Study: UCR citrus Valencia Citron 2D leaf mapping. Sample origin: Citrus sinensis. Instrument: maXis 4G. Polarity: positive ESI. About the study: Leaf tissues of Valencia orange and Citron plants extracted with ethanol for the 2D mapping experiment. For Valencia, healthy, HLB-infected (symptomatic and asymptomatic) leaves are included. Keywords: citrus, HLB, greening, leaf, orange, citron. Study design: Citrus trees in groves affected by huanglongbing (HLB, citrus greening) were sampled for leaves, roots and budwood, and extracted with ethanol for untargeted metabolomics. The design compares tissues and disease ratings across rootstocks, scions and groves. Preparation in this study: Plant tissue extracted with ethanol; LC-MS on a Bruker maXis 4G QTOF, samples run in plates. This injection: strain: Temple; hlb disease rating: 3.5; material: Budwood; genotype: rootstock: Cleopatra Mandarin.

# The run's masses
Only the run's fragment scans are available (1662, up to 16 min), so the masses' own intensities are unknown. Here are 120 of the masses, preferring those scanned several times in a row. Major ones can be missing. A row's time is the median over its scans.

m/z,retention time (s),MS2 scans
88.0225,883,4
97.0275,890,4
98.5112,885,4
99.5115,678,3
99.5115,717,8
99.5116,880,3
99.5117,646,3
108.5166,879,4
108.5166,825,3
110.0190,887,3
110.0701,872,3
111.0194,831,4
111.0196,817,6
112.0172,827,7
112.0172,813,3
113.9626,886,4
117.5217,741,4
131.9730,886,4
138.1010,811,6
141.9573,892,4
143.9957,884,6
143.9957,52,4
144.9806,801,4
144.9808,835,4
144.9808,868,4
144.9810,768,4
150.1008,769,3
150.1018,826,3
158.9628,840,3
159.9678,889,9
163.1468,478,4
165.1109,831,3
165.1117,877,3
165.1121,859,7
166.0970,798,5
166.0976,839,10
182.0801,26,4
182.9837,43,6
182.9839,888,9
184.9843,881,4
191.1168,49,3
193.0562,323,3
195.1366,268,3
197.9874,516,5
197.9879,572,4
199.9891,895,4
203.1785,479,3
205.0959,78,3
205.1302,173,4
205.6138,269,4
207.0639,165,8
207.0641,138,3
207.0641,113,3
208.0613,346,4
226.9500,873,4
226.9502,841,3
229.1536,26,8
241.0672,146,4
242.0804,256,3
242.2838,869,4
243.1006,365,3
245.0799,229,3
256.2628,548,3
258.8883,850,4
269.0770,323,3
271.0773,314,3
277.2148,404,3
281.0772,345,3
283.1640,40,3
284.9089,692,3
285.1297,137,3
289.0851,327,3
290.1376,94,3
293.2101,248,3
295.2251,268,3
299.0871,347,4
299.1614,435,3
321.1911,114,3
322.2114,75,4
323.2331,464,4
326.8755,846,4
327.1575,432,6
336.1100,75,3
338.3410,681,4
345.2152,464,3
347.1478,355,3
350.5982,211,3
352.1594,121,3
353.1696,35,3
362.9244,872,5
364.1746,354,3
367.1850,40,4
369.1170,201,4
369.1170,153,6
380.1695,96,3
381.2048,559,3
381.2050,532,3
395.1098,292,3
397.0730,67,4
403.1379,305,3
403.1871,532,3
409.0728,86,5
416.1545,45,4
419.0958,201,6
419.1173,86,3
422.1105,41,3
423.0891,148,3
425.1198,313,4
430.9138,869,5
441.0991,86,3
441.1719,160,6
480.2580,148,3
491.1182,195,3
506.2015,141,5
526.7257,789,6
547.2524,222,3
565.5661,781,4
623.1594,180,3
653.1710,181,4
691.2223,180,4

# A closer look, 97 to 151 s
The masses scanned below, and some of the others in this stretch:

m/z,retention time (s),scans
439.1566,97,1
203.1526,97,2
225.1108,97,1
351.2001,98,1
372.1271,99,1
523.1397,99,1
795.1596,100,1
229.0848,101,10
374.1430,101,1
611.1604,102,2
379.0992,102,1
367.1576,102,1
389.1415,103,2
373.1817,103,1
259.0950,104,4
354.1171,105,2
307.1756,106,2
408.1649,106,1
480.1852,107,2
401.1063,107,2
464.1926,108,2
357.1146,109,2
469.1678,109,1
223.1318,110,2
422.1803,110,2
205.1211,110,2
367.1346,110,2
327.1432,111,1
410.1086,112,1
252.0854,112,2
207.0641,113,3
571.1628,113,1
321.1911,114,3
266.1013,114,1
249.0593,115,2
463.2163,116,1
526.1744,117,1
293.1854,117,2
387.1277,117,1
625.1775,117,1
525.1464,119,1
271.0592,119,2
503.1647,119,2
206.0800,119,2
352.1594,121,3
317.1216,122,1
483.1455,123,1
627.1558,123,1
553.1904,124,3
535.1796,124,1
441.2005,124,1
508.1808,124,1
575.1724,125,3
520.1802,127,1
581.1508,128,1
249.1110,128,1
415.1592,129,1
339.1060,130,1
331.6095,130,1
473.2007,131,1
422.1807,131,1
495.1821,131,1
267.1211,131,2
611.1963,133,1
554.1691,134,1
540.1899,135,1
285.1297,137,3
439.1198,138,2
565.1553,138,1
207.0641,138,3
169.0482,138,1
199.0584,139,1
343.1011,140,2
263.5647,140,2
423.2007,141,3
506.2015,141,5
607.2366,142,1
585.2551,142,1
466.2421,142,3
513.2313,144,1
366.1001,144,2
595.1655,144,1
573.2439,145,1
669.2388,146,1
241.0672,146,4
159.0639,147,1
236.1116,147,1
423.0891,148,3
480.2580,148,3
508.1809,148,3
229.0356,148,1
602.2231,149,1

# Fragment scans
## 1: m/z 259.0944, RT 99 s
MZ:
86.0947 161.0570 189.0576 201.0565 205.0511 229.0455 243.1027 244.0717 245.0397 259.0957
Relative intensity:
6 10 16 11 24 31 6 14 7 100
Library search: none. No confident formula. Small ions: 86.0947 C5H12N+.

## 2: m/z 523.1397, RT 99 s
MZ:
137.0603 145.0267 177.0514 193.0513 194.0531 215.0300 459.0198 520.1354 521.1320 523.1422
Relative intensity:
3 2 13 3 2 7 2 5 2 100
Best ion formula, uncertain: C22H28NaO13+.

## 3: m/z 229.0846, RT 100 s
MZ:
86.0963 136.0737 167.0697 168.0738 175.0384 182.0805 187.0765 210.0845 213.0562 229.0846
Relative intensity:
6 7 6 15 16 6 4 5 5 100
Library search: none. No confident formula. Small ions: 86.0963 C5H12N+.

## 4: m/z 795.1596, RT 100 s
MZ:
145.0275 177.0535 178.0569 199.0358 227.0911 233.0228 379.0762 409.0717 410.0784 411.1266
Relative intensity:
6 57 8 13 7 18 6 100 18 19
The ion is C32H36NaO22+. Confidence 0.97. Likely class: Organooxygen compounds.
Fragment ions:
  145.0275 C9H5O2+
  177.0535 C10H9O3+
  199.0358 C10H8NaO3+
  227.0911 C11H15O5+

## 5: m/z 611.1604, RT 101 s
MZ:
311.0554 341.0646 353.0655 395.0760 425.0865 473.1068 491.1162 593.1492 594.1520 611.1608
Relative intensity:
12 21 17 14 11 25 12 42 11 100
C27H30O16, [M+H]+: Luteolin 6-C-glucoside 8-C-arabinoside or an isomer (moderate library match). O=c1cc(-c2ccc(O)c(O)c2)oc2c(C3OC(CO)C(O)C(O)C3O)c(O)c(C3OC(CO)C(O)C(O)C3O)c(O)c12. Compound class: Phenylpropanoids and polyketides > Flavonoids.
Fragment ions:
  341.0646 C18H13O7+
  353.0655 C19H13O7+
  491.1162 C23H23O12+
  593.1492 C27H29O15+ (H2O lost)
  611.1608 C27H31O16+ precursor

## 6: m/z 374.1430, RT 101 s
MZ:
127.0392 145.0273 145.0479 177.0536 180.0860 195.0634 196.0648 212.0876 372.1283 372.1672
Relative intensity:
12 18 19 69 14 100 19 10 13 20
C16H24NO9+; most likely C16H20O9 as [M+NH4]+. No structure assigned. Confidence 0.79.
Fragment ions:
  127.0392 C6H7O3+
  145.0273 C9H5O2+
  145.0479 C6H9O4+
  177.0536 C10H9O3+
  180.0860 C6H14NO5+
  195.0634 C10H11O4+

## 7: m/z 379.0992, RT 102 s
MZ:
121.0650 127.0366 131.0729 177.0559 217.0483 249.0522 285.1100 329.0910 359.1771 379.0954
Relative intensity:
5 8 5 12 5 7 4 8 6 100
Comes out with scan 6, and together they fit one molecule, C16H20O9, as [M+NH4]+ there and [M+Na]+ here. The ion is then C16H20NaO9+.

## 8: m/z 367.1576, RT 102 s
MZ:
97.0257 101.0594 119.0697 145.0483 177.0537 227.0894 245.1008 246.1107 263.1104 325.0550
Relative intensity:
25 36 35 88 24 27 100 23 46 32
Best ion formula, uncertain: C15H27O10+. Confidence 0.84.
Chance of each structure for C15H26O10 [M+H]+:
  CC(CCO)C(=O)OCC1OC(OC(=O)C(C)(C)O)C(O)C(O)C1O (in silico), p=0.05
  CC(C)OC1OC(COC(=O)CC(C)(O)CC(=O)O)C(O)C(O)C1O, p=0.05
  other, p=0.90
Fragment ions:
  101.0594 C5H9O2+
  119.0697 C5H11O3+
  145.0483 C6H9O4+
  177.0537 C10H9O3+
  245.1008 C11H17O6+
  263.1104 C11H19O7+

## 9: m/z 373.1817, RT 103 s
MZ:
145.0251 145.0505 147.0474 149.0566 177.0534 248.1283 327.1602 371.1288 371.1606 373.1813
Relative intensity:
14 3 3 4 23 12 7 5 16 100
Best ion formula, uncertain: C16H30NaO8+. Another ion of the same compound would help confirm this.

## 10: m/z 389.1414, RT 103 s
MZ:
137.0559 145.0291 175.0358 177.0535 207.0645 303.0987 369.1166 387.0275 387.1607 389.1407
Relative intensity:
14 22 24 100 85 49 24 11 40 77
C15H26NaO10+; most likely C15H26O10 as [M+Na]+. No structure assigned. This scan alone may not settle the call. Confidence 0.75.
Fragment ions:
  137.0559 C6H10NaO2+
  177.0535 C10H9O3+
  207.0645 C11H11O4+
  389.1407 C15H26NaO10+ precursor

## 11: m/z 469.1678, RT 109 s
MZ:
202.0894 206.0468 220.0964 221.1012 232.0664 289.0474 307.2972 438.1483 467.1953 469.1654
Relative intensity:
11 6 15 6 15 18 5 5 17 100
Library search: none. No confident formula.

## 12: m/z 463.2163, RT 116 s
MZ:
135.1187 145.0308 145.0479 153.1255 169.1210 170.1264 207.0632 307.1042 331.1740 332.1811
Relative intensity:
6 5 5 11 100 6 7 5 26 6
C21H35O11+; most likely C21H34O11 as [M+H]+. No structure assigned. Confidence 0.80.
Fragment ions:
  145.0479 C6H9O4+
  153.1255 C10H17O+
  169.1210 C10H17O2+
  207.0632 C11H11O4+
  331.1740 C16H27O7+

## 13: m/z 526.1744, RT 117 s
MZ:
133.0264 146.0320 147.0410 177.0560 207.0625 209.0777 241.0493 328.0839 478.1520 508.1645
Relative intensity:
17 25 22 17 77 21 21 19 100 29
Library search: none. No confident formula. Neutral losses: H2O to 508.1645.

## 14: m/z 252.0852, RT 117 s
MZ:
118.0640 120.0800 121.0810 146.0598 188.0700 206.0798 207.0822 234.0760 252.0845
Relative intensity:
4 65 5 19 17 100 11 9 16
The ion is C12H14NO5+. Confidence 1.00. Likely class: Carboxylic acids and derivatives.
Fragment ions:
  118.0640 C8H8N+
  120.0800 C8H10N+
  146.0598 C9H8NO+
  188.0700 C11H10NO2+ (CH2O2 + H2O lost)
  206.0798 C11H12NO3+ (CH2O2 lost)
  234.0760 C12H12NO4+ (H2O lost)
  252.0845 C12H14NO5+ precursor

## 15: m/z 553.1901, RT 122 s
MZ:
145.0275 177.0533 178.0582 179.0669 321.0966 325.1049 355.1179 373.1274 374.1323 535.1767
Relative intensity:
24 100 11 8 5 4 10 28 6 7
C26H33O13+; most likely C26H32O13 as [M+H]+. No structure assigned. Confidence 0.92.
Fragment ions:
  145.0275 C9H5O2+
  177.0533 C10H9O3+
  321.0966 C16H17O7+
  325.1049 C19H17O5+
  355.1179 C20H19O6+
  373.1274 C20H21O7+
  535.1767 C26H31O12+ (H2O lost)

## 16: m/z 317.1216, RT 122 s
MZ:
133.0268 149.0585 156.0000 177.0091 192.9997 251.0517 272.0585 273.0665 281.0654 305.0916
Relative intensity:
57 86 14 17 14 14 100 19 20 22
Best ion formula, uncertain: C14H21O8+. This scan alone may not settle the call. Much of the strong signal is not assigned to this ion.

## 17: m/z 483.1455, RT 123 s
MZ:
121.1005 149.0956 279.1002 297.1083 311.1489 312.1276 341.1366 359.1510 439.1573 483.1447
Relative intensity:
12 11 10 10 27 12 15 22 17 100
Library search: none. No confident formula. Neutral losses: CO2 to 439.1573. Small ions: 121.1005 C9H13+.

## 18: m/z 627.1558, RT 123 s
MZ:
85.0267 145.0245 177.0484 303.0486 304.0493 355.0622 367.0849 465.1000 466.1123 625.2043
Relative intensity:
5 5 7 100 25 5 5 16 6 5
C27H31O17+; most likely C27H30O17 as [M+H]+. No structure assigned. Confidence 0.75. Likely class: Flavonoids.
Fragment ions:
  85.0267 C4H5O2+
  303.0486 C15H11O7+
  355.0622 C15H15O10+
  367.0849 C13H19O12+
  465.1000 C21H21O12+

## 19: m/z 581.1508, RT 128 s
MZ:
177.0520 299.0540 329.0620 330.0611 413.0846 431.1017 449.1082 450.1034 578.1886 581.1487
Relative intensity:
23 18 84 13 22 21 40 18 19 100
The ion is C26H29O15+. Confidence 0.93.
Fragment ions:
  177.0520 C10H9O3+
  299.0540 C16H11O6+
  329.0620 C17H13O7+
  413.0846 C21H17O9+
  431.1017 C14H23O15+
  449.1082 C21H21O11+
  581.1487 C26H29O15+ precursor

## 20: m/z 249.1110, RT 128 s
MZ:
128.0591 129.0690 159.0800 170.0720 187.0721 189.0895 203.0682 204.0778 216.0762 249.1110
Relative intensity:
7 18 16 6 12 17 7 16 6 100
The ion is C14H17O4+. Possibly formed in the source. Confidence 0.97.
Fragment ions:
  129.0690 C10H9+
  159.0800 C11H11O+ (C3H6O3 lost)
  189.0895 C12H13O2+ (C2H4O2 lost)
  203.0682 C12H11O3+ (C2H6O lost)
  249.1110 C14H17O4+ precursor

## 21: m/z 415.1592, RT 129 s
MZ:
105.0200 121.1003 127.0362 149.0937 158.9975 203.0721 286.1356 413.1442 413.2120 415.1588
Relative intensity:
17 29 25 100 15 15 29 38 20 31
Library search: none. No confident formula. Small ions: 121.1003 C9H13+.

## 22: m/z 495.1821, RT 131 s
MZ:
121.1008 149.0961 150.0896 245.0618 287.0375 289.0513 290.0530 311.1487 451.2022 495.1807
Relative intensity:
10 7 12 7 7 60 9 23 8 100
C22H32NaO11+; most likely C22H32O11 as [M+Na]+. No structure assigned. This scan alone may not settle the call. Confidence 0.91.
Fragment ions:
  121.1008 C9H13+
  149.0961 C10H13O+
  245.0618 C8H14NaO7+
  311.1487 C16H23O6+
  495.1807 C22H32NaO11+ precursor

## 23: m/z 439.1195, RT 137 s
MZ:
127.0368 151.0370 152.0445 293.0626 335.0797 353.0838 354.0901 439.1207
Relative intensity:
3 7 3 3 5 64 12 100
C18H24NaO11+; most likely C18H24O11 as [M+Na]+. No structure assigned. Confidence 0.93. Likely class: Tannins.
Chance of each structure for C18H24O11 [M+Na]+:
  COc1cc(C(=O)OCC2OC(OC(C)(C)C(=O)O)C(O)C(O)C2O)ccc1O (in silico), p=0.22
  other, p=0.78
Fragment ions:
  151.0370 C8H7O3+
  439.1207 C18H24NaO11+ precursor

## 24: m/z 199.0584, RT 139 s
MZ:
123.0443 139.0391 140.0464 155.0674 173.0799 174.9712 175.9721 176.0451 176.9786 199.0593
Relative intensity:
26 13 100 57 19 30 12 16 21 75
Tentatively Syringic acid, COc1cc(C(=O)O)cc(OC)c1O or a related isomer (C9H10O5, [M+H]+).

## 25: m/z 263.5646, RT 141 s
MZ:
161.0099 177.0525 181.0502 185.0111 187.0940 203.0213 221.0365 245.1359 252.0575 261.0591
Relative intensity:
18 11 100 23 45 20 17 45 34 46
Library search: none. No confident formula.

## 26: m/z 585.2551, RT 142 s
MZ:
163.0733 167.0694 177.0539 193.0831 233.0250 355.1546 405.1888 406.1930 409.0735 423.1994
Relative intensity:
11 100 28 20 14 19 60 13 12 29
Best ion formula, uncertain: C28H41O13+. This scan alone may not settle the call. Confidence 0.71.
Chance of each structure for C28H40O13 [M+H]+:
  COc1cc(CC(CO)C(COC2OC(CO)C(O)C(O)C2O)Cc2cc(OC)c(O)c(OC)c2)cc(OC)c1O, p=0.20
  COc1cc(CC(CO)C(CO)Cc2cc(OC)c(OC3OC(CO)C(O)C(O)C3O)c(OC)c2)cc(OC)c1O, p=0.05
  other, p=0.75
Fragment ions:
  163.0733 C10H11O2+
  167.0694 C9H11O3+
  177.0539 C10H9O3+
  193.0831 C11H13O3+
  405.1888 C22H29O7+
  423.1994 C22H31O8+

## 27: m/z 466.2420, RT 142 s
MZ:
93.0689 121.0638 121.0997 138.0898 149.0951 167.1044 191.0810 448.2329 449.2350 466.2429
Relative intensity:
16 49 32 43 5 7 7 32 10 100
C24H36NO8+; most likely C24H35NO8 as [M+H]+. No structure assigned. Confidence 0.93.
Fragment ions:
  93.0689 C7H9+
  121.0638 C8H9O+
  121.0997 C9H13+
  138.0898 C8H12NO+
  149.0951 C10H13O+
  167.1044 C10H15O2+
  448.2329 C24H34NO7+ (H2O lost)
  466.2429 C24H36NO8+ precursor

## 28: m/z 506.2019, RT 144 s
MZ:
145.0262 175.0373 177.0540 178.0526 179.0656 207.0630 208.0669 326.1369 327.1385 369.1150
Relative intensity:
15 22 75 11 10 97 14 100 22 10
Best ion formula, uncertain: C25H32NO10+. Confidence 0.82.
Fragment ions:
  145.0262 C9H5O2+
  175.0373 C10H7O3+
  177.0540 C10H9O3+
  207.0630 C11H11O4+
  326.1369 C19H20NO4+
  369.1150 C17H21O9+

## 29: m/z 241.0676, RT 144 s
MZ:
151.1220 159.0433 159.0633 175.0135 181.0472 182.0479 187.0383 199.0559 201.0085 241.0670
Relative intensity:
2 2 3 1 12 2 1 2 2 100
Tentatively triacetin, CC(=O)OCC(COC(C)=O)OC(C)=O or a related isomer (C9H14O6, [M+Na]+). Confidence 0.63.
Chance of each structure for C9H14O6 [M+Na]+:
  triacetin, CC(=O)OCC(COC(C)=O)OC(C)=O, p=0.43
  other, p=0.57
Fragment ions:
  159.0633 C7H11O4+ (C2H3NaO2 lost)
  181.0472 C7H10NaO4+ (C2H4O2 lost)
  199.0559 C7H12NaO5+ (C2H2O lost)
  241.0670 C9H14NaO6+ precursor

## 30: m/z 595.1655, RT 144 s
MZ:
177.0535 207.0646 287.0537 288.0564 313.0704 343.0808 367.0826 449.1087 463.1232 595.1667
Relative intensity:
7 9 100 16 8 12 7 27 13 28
Formula C27H30O15, ion [M+H]+. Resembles kaempferol-3-O-rutinoside (CC1OC(OCC2OC(Oc3c(-c4ccc(O)cc4)oc4cc(O)cc(O)c4c3=O)C(O)C(O)C2O)C(O)C(O)C1O) but not peak for peak; possibly an isomer. Could also be Luteolin 7-rutinoside (CC1OC(OCC2OC(Oc3cc(O)c4c(=O)cc(-c5ccc(O)c(O)c5)oc4c3)C(O)C(O)C2O)C(O)C(O)C1O). Compound class: Phenylpropanoids and polyketides / Flavonoids.
Fragment ions:
  287.0537 C15H11O6+
  449.1087 C21H21O11+
  463.1232 C22H23O11+
  595.1667 C27H31O15+ precursor

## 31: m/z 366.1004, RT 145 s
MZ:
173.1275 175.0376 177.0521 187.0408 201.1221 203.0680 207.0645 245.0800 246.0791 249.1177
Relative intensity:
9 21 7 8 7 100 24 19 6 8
The ion is C17H20NO6S+. Confidence 0.95. Likely class: Coumarins and derivatives. This scan alone may not settle the call.
Fragment ions:
  175.0376 C10H7O3+
  177.0521 C10H9O3+
  187.0408 C8H11O3S+
  203.0680 C12H11O3+
  207.0645 C11H11O4+
  245.0800 C14H13O4+
  246.0791 C10H16NO4S+

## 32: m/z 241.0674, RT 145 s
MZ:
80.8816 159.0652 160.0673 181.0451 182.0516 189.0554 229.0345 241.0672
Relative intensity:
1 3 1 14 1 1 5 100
Tentatively triacetin, CC(=O)OCC(COC(C)=O)OC(C)=O or a related isomer (C9H14O6, [M+Na]+). This scan alone may not settle the call. Confidence 0.55.
Chance of each structure for C9H14O6 [M+Na]+:
  triacetin, CC(=O)OCC(COC(C)=O)OC(C)=O, p=0.31
  dimethyl 3-acetyloxypentanedioate, COC(=O)CC(CC(=O)OC)OC(C)=O, p=0.07
  other, p=0.62
Fragment ions:
  159.0652 C7H11O4+ (C2H3NaO2 lost)
  181.0451 C7H10NaO4+ (C2H4O2 lost)
  241.0672 C9H14NaO6+ precursor

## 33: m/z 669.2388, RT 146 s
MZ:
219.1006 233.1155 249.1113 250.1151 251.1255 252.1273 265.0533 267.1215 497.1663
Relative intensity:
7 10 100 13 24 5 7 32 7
C31H41O16+; most likely C31H40O16 as [M+H]+. No structure assigned. Confidence 0.98. Likely class: Lignan glycosides.
Chance of each structure for C31H40O16 [M+H]+:
  COc1cc(C2c3c(cc(OC)c(O)c3OC)CC(CO)C2COC2OC(COC(=O)CC(=O)O)C(O)C(O)C2O)cc(OC)c1O (in silico), p=0.16
  COc1cc(C2c3c(cc(OC)c(O)c3OC)CC(COC3OC(COC(=O)CC(=O)O)C(O)C(O)C3O)C2CO)cc(OC)c1O (in silico), p=0.04
  other, p=0.80
Fragment ions:
  219.1006 C13H15O3+
  233.1155 C14H17O3+
  249.1113 C14H17O4+
  251.1255 C14H19O4+
  265.0533 C9H13O9+
  267.1215 C14H19O5+
  497.1663 C23H29O12+

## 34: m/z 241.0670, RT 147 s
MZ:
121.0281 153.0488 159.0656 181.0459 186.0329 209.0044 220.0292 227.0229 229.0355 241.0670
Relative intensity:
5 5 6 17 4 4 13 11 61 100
The ion is C9H14NaO6+.

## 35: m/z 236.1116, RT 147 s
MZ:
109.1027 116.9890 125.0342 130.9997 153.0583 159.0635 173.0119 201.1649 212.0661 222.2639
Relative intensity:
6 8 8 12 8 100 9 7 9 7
Appears at about the same time as scan 29, and together they fit one molecule, C9H14O6, as [M+Na]+ there and [M+NH4]+ here. [M+NH4]+ of C9H14O6, probably triacetin, CC(=O)OCC(COC(C)=O)OC(C)=O. This scan alone may not settle the call. Confidence 0.83.
Chance of each structure for C9H14O6 [M+NH4]+:
  triacetin, CC(=O)OCC(COC(C)=O)OC(C)=O, p=0.83
  other, p=0.17
Fragment ions:
  159.0635 C7H11O4+ (C2H7NO2 lost)

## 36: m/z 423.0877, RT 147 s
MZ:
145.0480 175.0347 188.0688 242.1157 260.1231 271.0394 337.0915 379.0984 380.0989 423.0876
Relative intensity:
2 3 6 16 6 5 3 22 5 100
C17H20NaO11+; most likely C17H20O11 as [M+Na]+. No structure assigned. Confidence 0.94.
Fragment ions:
  145.0480 C6H9O4+
  175.0347 C8H8NaO3+
  271.0394 C9H12NaO8+
  337.0915 C16H17O8+ (CH3NaO3 lost)
  379.0984 C16H20NaO9+ (CO2 lost)
  423.0876 C17H20NaO11+ precursor

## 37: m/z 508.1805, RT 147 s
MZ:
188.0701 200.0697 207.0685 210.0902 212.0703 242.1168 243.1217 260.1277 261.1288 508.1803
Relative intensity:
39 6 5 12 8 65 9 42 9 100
C24H30NO11+; most likely C24H29NO11 as [M+H]+. No structure assigned. Confidence 0.90. Likely class: Quinolines and derivatives.
Fragment ions:
  188.0701 C11H10NO2+
  200.0697 C12H10NO2+
  210.0902 C14H12NO+
  212.0703 C13H10NO2+
  242.1168 C15H16NO2+
  260.1277 C15H18NO3+
  508.1803 C24H30NO11+ precursor

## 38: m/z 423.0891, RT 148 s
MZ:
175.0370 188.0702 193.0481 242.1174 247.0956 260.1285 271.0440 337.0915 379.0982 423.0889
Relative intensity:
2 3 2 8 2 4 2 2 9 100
Best ion formula, uncertain: C17H20NaO11+. This scan alone may not settle the call. Confidence 0.80.
Fragment ions:
  175.0370 C10H7O3+
  193.0481 C10H9O4+
  247.0956 C14H15O4+
  271.0440 C11H11O8+
  337.0915 C16H17O8+ (CH3NaO3 lost)
  379.0982 C16H20NaO9+ (CO2 lost)
  423.0889 C17H20NaO11+ precursor

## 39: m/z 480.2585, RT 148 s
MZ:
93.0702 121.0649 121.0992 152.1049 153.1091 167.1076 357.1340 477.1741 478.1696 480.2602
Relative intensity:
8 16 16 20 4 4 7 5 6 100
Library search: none. No confident formula. Small ions: 121.0649 C8H9O+, 93.0702 C7H9+.

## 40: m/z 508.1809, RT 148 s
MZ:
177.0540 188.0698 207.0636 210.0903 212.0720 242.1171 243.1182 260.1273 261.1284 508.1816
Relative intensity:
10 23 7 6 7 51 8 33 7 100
C24H30NO11+; most likely C24H29NO11 as [M+H]+. No structure assigned. Confidence 0.87. Likely class: Quinolines and derivatives.
Fragment ions:
  177.0540 C10H9O3+
  188.0698 C11H10NO2+
  207.0636 C11H11O4+
  210.0903 C14H12NO+
  242.1171 C15H16NO2+
  260.1273 C15H18NO3+
  508.1816 C24H30NO11+ precursor

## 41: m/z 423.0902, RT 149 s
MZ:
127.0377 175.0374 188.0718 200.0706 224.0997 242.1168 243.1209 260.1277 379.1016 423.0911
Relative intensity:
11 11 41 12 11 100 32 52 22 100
Best ion formula, uncertain: C17H20NaO11+. This scan alone may not settle the call.

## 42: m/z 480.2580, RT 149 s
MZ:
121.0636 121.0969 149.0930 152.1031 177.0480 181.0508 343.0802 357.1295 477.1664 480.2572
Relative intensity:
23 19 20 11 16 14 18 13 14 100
Best ion formula, uncertain: C25H38NO8+. This scan alone may not settle the call.

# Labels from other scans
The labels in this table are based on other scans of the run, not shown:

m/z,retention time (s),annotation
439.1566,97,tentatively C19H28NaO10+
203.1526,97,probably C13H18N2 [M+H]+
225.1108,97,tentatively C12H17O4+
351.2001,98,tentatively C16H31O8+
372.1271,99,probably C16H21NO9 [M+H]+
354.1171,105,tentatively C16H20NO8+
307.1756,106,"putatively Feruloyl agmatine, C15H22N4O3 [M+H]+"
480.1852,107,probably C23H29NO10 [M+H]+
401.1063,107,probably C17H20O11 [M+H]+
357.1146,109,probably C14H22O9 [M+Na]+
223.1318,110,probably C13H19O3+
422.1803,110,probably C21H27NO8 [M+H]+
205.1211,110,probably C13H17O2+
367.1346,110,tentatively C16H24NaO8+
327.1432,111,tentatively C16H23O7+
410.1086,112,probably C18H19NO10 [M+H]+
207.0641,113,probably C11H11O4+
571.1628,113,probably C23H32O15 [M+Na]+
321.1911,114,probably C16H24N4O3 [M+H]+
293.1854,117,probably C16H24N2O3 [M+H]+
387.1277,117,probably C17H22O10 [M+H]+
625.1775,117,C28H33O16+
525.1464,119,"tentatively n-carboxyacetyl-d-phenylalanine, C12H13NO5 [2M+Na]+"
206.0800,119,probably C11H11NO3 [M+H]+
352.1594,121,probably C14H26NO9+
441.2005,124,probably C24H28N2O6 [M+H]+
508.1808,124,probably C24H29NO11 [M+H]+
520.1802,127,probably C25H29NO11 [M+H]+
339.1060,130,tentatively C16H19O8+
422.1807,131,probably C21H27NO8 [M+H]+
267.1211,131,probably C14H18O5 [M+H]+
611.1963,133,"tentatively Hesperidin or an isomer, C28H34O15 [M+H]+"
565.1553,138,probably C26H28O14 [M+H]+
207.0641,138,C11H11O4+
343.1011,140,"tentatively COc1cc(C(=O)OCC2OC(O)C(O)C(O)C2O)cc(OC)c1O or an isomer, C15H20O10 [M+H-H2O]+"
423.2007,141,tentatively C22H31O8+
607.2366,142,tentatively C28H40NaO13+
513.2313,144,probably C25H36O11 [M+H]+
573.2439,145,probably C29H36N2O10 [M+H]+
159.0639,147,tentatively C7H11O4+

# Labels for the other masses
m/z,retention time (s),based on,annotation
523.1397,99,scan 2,tentatively C22H28NaO13+
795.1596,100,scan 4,C32H36NaO22+
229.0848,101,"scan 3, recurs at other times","unassigned (perhaps background, or a peak's tail)"
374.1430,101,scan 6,probably C16H20O9 [M+NH4]+
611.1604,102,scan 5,"tentatively Luteolin 6-C-glucoside 8-C-arabinoside or an isomer, C27H30O16 [M+H]+"
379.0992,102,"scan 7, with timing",probably [M+Na]+ of the molecule that gives 374.1430 (C16H20O9)
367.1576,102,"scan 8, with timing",probably [M+H]+ of the molecule that gives 389.1415 (C15H26O10)
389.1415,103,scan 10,probably C15H26O10 [M+Na]+
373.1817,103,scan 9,tentatively C16H30NaO8+
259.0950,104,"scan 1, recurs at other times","unassigned (perhaps background, or a peak's tail)"
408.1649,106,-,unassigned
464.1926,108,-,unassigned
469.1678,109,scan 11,unassigned
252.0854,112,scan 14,C12H14NO5+
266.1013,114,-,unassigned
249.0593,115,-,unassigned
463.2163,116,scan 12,probably C21H34O11 [M+H]+
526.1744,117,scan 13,unassigned
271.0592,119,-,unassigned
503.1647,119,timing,probably [2M+H]+ of the molecule that gives 525.1464 (tentatively n-carboxyacetyl-d-phenylalanine)
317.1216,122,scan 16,tentatively C14H21O8+ (the spectrum may be mixed)
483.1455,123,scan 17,unassigned
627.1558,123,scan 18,probably C27H30O17 [M+H]+
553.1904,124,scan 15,probably C26H32O13 [M+H]+
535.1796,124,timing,probably [M+H-H2O]+ of the molecule that gives 553.1904 (C26H32O13)
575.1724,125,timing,probably [M+Na]+ of the molecule that gives 553.1904 (C26H32O13)
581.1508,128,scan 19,C26H29O15+
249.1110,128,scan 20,C14H17O4+
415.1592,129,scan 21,unassigned
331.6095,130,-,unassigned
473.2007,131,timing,probably [M+H]+ of the molecule that gives 495.1821 (C22H32O11)
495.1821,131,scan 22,probably C22H32O11 [M+Na]+
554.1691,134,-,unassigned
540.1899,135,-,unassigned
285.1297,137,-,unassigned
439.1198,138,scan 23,probably C18H24O11 [M+Na]+
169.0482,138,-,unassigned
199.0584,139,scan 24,"tentatively Syringic acid or an isomer, C9H10O5 [M+H]+"
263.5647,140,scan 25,unassigned
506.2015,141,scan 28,tentatively C25H32NO10+
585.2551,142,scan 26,tentatively C28H41O13+
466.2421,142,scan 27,probably C24H35NO8 [M+H]+
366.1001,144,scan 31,probably C17H20NO6S+
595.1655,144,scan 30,"tentatively kaempferol-3-O-rutinoside or an isomer, C27H30O15 [M+H]+"
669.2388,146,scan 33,probably C31H40O16 [M+H]+
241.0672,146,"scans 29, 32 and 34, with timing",probably [M+Na]+ of the molecule that gives 236.1116 (likely triacetin)
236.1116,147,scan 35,"likely triacetin, C9H14O6 [M+NH4]+"
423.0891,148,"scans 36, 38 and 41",probably C17H20O11 [M+Na]+
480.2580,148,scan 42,tentatively C25H38NO8+
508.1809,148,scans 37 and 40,probably C24H29NO11 [M+H]+
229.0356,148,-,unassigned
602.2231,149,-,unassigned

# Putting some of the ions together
- At 101 s, 2 masses probably come from one molecule, C16H20O9: 374.1430 [M+NH4]+ and 379.0992 [M+Na]+.
- At 103 s, 2 masses probably come from one molecule, C15H26O10: 389.1415 [M+Na]+ and 367.1576 [M+H]+.
- At 119 s, 2 masses probably come from one molecule, tentatively n-carboxyacetyl-d-phenylalanine (C12H13NO5): 525.1464 [2M+Na]+ and 503.1647 [2M+H]+.
- At 124 s, 3 masses probably come from one molecule, C26H32O13: 553.1904 [M+H]+, 575.1724 [M+Na]+ and 535.1796 [M+H-H2O]+.
- At 131 s, 2 masses probably come from one molecule, C22H32O11: 495.1821 [M+Na]+ and 473.2007 [M+H]+.
- At 147 s, 2 masses probably come from one molecule, likely triacetin (C9H14O6): 236.1116 [M+NH4]+ and 241.0672 [M+Na]+.